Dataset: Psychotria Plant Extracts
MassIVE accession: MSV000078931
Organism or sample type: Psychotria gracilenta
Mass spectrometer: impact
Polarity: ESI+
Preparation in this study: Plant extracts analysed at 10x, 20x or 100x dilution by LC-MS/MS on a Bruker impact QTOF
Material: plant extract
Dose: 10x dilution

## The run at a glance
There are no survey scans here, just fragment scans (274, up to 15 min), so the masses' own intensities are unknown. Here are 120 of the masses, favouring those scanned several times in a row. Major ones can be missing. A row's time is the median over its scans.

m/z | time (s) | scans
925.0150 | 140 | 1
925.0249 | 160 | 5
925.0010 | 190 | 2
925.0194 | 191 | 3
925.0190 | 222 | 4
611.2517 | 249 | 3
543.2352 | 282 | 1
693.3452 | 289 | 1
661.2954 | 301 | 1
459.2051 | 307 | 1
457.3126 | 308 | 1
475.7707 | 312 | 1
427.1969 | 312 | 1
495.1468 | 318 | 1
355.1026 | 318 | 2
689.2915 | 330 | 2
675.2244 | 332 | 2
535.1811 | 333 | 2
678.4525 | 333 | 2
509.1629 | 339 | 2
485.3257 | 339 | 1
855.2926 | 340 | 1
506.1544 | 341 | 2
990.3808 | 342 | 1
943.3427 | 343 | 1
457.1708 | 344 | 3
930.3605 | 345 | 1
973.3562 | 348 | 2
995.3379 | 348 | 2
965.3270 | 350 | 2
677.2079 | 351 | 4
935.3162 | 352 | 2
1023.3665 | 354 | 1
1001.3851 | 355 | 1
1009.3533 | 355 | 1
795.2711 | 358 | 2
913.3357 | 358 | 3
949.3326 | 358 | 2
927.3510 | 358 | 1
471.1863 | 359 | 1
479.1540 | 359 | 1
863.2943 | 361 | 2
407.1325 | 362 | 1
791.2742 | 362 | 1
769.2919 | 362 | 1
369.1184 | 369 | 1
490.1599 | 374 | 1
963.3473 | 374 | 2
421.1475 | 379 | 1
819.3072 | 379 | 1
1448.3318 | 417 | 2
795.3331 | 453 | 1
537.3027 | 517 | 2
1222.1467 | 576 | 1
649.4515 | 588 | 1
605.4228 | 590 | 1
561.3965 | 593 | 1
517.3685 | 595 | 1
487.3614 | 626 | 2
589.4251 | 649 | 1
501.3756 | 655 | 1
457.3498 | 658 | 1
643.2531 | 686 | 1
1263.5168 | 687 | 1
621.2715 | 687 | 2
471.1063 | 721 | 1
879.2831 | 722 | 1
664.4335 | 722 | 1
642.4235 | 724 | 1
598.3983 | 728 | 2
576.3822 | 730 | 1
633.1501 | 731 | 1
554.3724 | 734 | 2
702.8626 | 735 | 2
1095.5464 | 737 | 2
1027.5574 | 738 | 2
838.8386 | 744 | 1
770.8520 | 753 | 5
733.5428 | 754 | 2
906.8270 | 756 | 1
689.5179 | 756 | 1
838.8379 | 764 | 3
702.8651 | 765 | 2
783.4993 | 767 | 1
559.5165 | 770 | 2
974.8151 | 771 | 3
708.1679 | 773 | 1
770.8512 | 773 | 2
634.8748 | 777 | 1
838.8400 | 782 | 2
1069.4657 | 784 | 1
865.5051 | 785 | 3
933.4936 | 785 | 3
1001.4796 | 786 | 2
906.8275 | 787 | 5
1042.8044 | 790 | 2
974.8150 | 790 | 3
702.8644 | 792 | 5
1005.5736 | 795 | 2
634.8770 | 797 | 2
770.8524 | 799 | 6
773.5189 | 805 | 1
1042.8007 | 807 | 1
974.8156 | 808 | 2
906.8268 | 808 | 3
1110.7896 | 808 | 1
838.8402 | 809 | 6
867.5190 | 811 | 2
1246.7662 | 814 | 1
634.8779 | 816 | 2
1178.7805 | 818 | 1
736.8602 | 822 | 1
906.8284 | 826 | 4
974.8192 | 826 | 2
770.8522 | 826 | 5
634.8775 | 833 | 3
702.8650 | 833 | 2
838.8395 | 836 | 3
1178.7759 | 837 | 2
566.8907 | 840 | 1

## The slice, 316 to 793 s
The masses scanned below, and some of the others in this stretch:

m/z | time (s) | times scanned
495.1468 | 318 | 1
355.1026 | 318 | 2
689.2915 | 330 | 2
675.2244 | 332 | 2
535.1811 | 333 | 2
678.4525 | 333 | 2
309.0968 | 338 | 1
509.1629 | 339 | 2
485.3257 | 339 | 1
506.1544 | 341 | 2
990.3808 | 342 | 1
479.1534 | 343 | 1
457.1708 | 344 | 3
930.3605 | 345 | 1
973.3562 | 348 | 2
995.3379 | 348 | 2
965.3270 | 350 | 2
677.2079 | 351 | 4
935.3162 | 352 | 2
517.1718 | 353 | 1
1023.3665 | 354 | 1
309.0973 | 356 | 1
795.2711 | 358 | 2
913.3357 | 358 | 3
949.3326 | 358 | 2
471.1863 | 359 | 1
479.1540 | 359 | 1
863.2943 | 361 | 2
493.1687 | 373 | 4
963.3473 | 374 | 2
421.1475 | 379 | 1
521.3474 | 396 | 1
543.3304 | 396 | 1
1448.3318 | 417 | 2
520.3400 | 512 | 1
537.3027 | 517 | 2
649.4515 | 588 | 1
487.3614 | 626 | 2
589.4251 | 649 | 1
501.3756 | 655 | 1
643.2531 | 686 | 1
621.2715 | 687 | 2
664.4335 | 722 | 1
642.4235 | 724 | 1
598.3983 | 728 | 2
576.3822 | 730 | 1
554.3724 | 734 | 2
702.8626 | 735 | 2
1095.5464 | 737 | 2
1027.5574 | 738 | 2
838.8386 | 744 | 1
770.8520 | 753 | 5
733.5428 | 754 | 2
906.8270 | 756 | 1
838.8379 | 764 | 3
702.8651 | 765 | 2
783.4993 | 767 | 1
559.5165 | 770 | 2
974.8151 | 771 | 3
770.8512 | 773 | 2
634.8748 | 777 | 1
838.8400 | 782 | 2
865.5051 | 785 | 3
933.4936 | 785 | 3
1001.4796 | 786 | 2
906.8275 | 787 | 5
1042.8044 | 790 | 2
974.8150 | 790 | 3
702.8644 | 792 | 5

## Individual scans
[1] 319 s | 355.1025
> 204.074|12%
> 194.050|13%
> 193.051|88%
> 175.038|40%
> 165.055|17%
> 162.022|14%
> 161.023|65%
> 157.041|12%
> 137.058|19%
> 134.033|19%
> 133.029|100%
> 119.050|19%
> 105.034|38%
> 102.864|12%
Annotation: The ion is C16H19O9+.

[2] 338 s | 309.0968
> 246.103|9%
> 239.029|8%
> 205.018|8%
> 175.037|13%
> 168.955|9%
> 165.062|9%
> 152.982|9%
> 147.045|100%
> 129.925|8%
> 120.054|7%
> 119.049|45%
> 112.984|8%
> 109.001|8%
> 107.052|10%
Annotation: The ion is C15H17O7+.

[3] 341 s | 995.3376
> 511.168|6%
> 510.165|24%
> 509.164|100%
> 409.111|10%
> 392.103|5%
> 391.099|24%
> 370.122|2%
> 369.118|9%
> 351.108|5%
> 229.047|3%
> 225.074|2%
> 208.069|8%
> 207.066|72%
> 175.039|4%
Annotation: C44H60NaO24+; most likely C22H30O12 as [2M+Na]+. No structure assigned. This ion alone may not settle the call.
Peaks: 351.108 = C17H19O8+; 369.118 = C17H21O9+; 391.099 = C17H20NaO9+; 409.111 = C17H22NaO10+

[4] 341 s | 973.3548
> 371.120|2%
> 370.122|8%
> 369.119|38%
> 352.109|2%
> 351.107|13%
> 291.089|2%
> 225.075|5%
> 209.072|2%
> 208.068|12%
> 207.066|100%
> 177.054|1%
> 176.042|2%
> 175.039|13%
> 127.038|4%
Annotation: Comes out with scan 3, and together they fit one molecule, C22H30O12, as [2M+Na]+ there and [2M+H]+ here. That would make the ion C44H61O24+.
Peaks: 175.039 = C10H7O3+; 207.066 = C11H11O4+; 225.075 = C11H13O5+; 351.107 = C17H19O8+; 369.119 = C17H21O9+

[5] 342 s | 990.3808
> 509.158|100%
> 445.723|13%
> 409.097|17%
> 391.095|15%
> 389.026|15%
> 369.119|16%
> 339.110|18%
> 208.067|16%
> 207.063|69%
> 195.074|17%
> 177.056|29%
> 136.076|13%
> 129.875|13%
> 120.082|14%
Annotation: Tentative composition C44H64NO24+. This ion alone may not settle the call.

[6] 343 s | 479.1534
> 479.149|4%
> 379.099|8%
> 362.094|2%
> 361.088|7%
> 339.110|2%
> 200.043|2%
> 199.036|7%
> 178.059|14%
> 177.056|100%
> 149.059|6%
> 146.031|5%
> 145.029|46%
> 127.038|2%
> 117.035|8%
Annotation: C21H28NaO11+; most likely C21H28O11 as [M+Na]+. No structure assigned.
Peaks: 145.029 = C9H5O2+; 149.059 = C9H9O2+; 177.056 = C10H9O3+; 199.036 = C10H8NaO3+; 379.099 = C16H20NaO9+ (loss of C5H8O2); 479.149 = C21H28NaO11+ (precursor)

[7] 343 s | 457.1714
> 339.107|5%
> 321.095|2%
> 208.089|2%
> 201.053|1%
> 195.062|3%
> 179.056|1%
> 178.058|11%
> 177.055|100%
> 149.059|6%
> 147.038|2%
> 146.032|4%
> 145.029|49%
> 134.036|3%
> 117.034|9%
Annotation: Comes out with scan 6, and the two masses fit one molecule, C21H28O11, as [M+Na]+ there and [M+H]+ here. The ion is then C21H29O11+.
Peaks: 117.034 = C8H5O+; 145.029 = C9H5O2+; 149.059 = C9H9O2+; 177.055 = C10H9O3+; 339.107 = C16H19O8+ (loss of C5H10O3)

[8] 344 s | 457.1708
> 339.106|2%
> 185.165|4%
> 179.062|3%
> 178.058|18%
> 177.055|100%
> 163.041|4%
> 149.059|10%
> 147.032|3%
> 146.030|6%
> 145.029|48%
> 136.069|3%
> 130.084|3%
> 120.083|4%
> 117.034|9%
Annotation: Comes out with scan 6, and the two masses fit one molecule, C21H28O11, as [M+Na]+ there and [M+H]+ here. The ion is then C21H29O11+.
Peaks: 117.034 = C8H5O+; 145.029 = C9H5O2+; 149.059 = C9H9O2+; 177.055 = C10H9O3+

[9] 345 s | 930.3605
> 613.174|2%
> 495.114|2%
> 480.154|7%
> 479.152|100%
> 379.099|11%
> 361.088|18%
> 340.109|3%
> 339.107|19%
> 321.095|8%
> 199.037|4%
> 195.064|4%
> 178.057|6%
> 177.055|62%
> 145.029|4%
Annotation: Comes out with scan 6, and the two masses fit one molecule, C21H28O11, as [M+Na]+ there and [2M+NH4]+ here. That would make the ion C42H60NO22+.
Peaks: 145.029 = C9H5O2+; 177.055 = C10H9O3+; 339.107 = C16H19O8+; 479.152 = C33H21NO3+•

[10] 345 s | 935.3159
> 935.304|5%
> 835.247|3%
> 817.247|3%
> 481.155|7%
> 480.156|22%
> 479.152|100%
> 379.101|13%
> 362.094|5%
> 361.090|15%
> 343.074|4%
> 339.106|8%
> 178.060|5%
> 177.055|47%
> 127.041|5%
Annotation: Tentative composition C42H56NaO22+.
Peaks: 177.055 = C10H9O3+; 339.106 = C14H20NaO8+; 361.090 = C16H18NaO8+; 379.101 = C16H20NaO9+; 479.152 = C21H28NaO11+

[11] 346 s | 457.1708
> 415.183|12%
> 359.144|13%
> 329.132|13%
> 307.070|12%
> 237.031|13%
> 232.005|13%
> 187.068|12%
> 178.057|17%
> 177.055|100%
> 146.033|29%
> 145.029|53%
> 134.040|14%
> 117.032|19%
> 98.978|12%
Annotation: Elutes with scan 6, and the two masses fit one molecule, C21H28O11, as [M+Na]+ there and [M+H]+ here. So this ion is probably C21H29O11+.

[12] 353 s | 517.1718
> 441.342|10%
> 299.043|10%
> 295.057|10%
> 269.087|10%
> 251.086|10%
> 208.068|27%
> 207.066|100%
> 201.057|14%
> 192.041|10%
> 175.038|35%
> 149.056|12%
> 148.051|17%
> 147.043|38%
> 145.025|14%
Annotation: Tentative composition C26H29O11+.
Peaks: 147.043 = C9H7O2+; 148.051 = C9H8O2+•; 175.038 = C10H7O3+; 207.066 = C11H11O4+; 251.086 = C20H11+; 269.087 = C9H17O9+

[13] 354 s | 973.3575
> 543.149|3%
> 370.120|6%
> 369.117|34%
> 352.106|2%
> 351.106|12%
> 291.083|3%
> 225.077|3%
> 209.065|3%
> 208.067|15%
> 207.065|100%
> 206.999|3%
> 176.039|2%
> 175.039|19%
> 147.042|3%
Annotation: This mass peaks at the same time as that of scan 3, and the two masses fit one molecule, C22H30O12, as [2M+Na]+ there and [2M+H]+ here. So this ion is probably C44H61O24+.
Peaks: 175.039 = C10H7O3+; 207.065 = C11H11O4+; 369.117 = C17H21O9+

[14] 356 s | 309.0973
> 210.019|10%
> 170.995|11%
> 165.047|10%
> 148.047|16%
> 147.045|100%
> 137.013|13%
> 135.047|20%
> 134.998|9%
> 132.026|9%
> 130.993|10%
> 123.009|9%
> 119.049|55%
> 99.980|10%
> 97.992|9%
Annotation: The ion is C15H17O7+.

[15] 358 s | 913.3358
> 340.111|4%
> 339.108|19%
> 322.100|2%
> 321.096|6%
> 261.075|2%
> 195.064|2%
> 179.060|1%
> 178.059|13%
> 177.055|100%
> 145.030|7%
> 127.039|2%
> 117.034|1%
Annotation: C42H57O22+; most likely C21H28O11 as [2M+H]+. No structure assigned. This ion alone may not settle the call.
Peaks: 177.055 = C10H9O3+; 321.096 = C16H17O7+; 339.108 = C16H19O8+

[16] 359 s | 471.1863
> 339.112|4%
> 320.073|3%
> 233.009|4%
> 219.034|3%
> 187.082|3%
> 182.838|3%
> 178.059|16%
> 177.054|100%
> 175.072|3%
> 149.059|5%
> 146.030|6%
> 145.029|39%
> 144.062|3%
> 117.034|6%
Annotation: Tentative composition C22H31O11+.
Peaks: 117.034 = C8H5O+; 145.029 = C9H5O2+; 149.059 = C9H9O2+; 177.054 = C10H9O3+

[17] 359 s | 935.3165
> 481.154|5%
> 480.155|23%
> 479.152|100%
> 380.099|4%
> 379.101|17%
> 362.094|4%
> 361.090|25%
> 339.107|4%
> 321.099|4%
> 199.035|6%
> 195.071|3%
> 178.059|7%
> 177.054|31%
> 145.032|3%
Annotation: Tentative composition C42H56NaO22+.
Peaks: 177.054 = C10H9O3+; 361.090 = C16H18NaO8+; 379.101 = C16H20NaO9+; 479.152 = C21H28NaO11+

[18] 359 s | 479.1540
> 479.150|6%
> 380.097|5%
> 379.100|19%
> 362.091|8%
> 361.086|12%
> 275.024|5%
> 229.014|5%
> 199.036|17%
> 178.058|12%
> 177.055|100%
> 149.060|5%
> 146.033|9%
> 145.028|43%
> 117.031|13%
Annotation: Elutes with scan 15, and together they fit one molecule, C21H28O11, as [2M+H]+ there and [M+Na]+ here. The ion is then C21H28NaO11+.
Peaks: 117.031 = C6H6NaO+; 145.028 = C9H5O2+; 149.060 = C9H9O2+; 177.055 = C10H9O3+; 199.036 = C10H8NaO3+; 379.100 = C16H20NaO9+ (loss of C5H8O2); 479.150 = C21H28NaO11+ (precursor)

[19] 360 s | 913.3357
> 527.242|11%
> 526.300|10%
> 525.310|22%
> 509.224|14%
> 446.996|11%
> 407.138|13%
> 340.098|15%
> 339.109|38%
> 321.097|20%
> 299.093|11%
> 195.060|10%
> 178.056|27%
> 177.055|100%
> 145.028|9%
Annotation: C42H57O22+; most likely C21H28O11 as [2M+H]+. No structure assigned. This ion alone may not settle the call.
Peaks: 145.028 = C9H5O2+; 177.055 = C10H9O3+; 321.097 = C16H17O7+; 339.109 = C16H19O8+; 509.224 = C22H37O13+

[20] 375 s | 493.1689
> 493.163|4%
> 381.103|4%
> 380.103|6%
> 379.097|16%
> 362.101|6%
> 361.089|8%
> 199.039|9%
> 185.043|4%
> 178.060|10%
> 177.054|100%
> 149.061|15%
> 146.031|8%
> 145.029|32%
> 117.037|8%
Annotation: Tentative composition C22H30NaO11+.
Peaks: 145.029 = C9H5O2+; 177.054 = C10H9O3+; 199.039 = C12H7O3+; 361.089 = C16H18NaO8+ (loss of C6H12O3); 493.163 = C22H30NaO11+ (precursor)

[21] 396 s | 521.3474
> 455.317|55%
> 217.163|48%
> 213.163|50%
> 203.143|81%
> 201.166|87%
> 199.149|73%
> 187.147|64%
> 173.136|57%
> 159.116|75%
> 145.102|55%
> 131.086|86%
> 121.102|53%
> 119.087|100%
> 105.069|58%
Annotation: Tentative composition C30H49O7+.

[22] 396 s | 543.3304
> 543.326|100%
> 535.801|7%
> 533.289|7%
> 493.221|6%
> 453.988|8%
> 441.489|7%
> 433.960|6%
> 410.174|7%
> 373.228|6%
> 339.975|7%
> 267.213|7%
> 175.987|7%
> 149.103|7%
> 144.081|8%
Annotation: Tentative composition C30H48NaO7+. This ion alone may not settle the call.

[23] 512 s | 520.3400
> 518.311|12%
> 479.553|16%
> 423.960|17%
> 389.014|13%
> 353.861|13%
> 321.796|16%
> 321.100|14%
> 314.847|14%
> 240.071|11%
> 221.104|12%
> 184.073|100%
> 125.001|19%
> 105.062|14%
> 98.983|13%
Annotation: Tentatively the lipid LPC 18:2 (C26H50NO7P, [M+H]+).
Peaks: 98.983 = H4O4P+; 125.001 = C2H6O4P+; 184.073 = C5H15NO4P+; 221.104 = C12H15NO3+•

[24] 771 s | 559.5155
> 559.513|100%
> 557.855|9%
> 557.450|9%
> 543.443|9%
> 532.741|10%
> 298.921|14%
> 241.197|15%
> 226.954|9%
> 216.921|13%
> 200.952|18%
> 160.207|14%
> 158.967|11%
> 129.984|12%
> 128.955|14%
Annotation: Reads as inorganic or metal-containing ion.

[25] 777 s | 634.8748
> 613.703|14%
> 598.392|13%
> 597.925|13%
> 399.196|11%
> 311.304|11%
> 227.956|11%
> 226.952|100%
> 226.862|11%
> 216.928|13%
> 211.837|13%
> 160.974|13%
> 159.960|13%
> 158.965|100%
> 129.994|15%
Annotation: Reads as salt cluster ion.

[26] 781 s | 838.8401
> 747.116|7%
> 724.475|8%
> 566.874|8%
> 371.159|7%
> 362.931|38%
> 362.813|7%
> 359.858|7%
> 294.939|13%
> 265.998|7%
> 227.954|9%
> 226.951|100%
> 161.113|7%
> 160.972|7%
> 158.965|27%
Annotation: Reads as salt cluster ion. A better scan would help confirm this.

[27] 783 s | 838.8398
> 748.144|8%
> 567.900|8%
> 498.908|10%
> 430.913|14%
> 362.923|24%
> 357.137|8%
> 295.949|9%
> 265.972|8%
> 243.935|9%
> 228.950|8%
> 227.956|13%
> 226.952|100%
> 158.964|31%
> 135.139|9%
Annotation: Reads as salt cluster ion. A better scan would help confirm this.

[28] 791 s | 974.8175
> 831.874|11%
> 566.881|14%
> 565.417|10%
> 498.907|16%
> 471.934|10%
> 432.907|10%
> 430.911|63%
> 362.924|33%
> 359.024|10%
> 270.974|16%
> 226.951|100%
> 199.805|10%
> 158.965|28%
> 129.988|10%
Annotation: Tentative composition C63H108NO6+. Some main peaks are unassigned, so the spectrum may be mixed.

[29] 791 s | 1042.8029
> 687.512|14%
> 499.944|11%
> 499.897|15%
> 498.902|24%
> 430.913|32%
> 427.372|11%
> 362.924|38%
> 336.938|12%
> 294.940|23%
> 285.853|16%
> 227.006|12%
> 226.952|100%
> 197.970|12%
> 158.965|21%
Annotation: Reads as salt cluster ion. A better scan would help confirm this.

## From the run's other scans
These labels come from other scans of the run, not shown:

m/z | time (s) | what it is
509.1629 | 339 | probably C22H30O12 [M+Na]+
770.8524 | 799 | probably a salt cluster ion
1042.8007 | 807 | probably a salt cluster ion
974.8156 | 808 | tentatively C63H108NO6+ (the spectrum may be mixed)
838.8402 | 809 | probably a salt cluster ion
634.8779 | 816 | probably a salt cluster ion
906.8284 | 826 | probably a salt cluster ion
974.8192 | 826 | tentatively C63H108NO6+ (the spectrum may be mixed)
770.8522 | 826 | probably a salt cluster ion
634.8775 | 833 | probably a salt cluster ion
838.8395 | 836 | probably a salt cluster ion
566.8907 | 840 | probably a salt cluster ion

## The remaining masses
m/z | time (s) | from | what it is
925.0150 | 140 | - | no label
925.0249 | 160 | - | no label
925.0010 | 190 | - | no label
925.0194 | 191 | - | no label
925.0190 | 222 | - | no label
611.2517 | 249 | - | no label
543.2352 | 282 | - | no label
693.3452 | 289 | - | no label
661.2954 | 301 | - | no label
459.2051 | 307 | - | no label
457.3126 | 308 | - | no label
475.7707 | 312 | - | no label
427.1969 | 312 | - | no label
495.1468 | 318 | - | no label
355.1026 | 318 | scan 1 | probably C16H19O9+
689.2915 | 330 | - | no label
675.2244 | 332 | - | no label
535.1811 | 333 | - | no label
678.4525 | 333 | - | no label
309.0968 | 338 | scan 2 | probably C15H17O7+
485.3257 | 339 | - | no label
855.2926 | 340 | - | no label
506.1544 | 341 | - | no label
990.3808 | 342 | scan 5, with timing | probably [2M+NH4]+ of the molecule that gives 509.1629 (C22H30O12)
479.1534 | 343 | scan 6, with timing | probably [M+Na]+ of the molecule that gives 457.1708 (C21H28O11)
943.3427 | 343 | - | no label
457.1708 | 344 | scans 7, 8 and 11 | probably C21H28O11 [M+H]+
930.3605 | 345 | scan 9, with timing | probably [2M+NH4]+ of the molecule that gives 457.1708 (C21H28O11)
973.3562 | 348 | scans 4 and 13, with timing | probably [2M+H]+ of the molecule that gives 995.3379 (C22H30O12)
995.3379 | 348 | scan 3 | probably C22H30O12 [2M+Na]+
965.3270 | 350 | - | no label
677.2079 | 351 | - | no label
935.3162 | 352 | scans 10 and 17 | tentatively C42H56NaO22+
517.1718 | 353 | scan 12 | tentatively C26H29O11+
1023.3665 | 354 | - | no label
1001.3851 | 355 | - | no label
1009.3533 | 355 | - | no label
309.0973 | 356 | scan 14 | probably C15H17O7+
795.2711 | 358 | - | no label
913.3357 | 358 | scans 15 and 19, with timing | probably [2M+H]+ of the molecule that gives 479.1540 (C21H28O11)
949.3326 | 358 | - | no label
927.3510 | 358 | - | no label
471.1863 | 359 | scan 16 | tentatively C22H31O11+
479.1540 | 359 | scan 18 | probably C21H28O11 [M+Na]+
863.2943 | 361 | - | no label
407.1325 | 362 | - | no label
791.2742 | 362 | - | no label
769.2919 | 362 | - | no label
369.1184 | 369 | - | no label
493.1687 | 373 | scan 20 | tentatively C22H30NaO11+
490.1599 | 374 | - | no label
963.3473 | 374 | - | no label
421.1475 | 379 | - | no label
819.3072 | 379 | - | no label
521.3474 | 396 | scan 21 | tentatively C30H49O7+
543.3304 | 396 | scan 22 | tentatively C30H48NaO7+
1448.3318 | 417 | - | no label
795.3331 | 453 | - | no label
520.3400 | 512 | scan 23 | tentatively LPC 18:2, C26H50NO7P [M+H]+
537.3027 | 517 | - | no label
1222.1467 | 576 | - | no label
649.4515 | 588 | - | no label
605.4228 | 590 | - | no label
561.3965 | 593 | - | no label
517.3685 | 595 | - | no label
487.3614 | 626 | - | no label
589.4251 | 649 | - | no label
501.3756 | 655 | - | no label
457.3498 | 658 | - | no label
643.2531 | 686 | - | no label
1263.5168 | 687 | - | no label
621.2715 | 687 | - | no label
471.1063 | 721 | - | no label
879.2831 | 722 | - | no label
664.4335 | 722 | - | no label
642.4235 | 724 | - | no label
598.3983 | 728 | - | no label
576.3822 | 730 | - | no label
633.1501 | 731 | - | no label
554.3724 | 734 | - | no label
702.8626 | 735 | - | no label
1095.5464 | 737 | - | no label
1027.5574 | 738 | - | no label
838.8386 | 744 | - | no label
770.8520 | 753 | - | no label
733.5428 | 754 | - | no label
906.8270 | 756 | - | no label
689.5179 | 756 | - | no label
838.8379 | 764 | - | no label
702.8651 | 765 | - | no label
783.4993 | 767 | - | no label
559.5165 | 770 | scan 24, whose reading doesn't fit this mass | no label
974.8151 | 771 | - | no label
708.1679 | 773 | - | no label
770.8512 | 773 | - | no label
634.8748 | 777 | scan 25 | probably a salt cluster ion
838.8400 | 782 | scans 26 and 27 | probably a salt cluster ion
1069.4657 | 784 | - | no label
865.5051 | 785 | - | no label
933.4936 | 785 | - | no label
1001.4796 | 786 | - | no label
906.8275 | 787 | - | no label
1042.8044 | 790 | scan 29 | probably a salt cluster ion
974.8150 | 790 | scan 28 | tentatively C63H108NO6+ (the spectrum may be mixed)
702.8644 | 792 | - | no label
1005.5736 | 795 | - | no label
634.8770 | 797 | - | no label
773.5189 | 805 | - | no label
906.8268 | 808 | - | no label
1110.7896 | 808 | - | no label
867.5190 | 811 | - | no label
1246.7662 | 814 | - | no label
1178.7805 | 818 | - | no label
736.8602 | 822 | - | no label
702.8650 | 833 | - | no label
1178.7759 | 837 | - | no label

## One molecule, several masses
- At 339 s, 2 masses probably come from one molecule, C22H30O12: 509.1629 [M+Na]+ and 990.3808 [2M+NH4]+.
- At 344 s, 3 masses probably come from one molecule, C21H28O11: 457.1708 [M+H]+, 479.1534 [M+Na]+ and 930.3605 [2M+NH4]+.
- At 348 s, 2 masses probably come from one molecule, C22H30O12: 995.3379 [2M+Na]+ and 973.3562 [2M+H]+.
- At 359 s, 2 masses probably come from one molecule, C21H28O11: 479.1540 [M+Na]+ and 913.3357 [2M+H]+.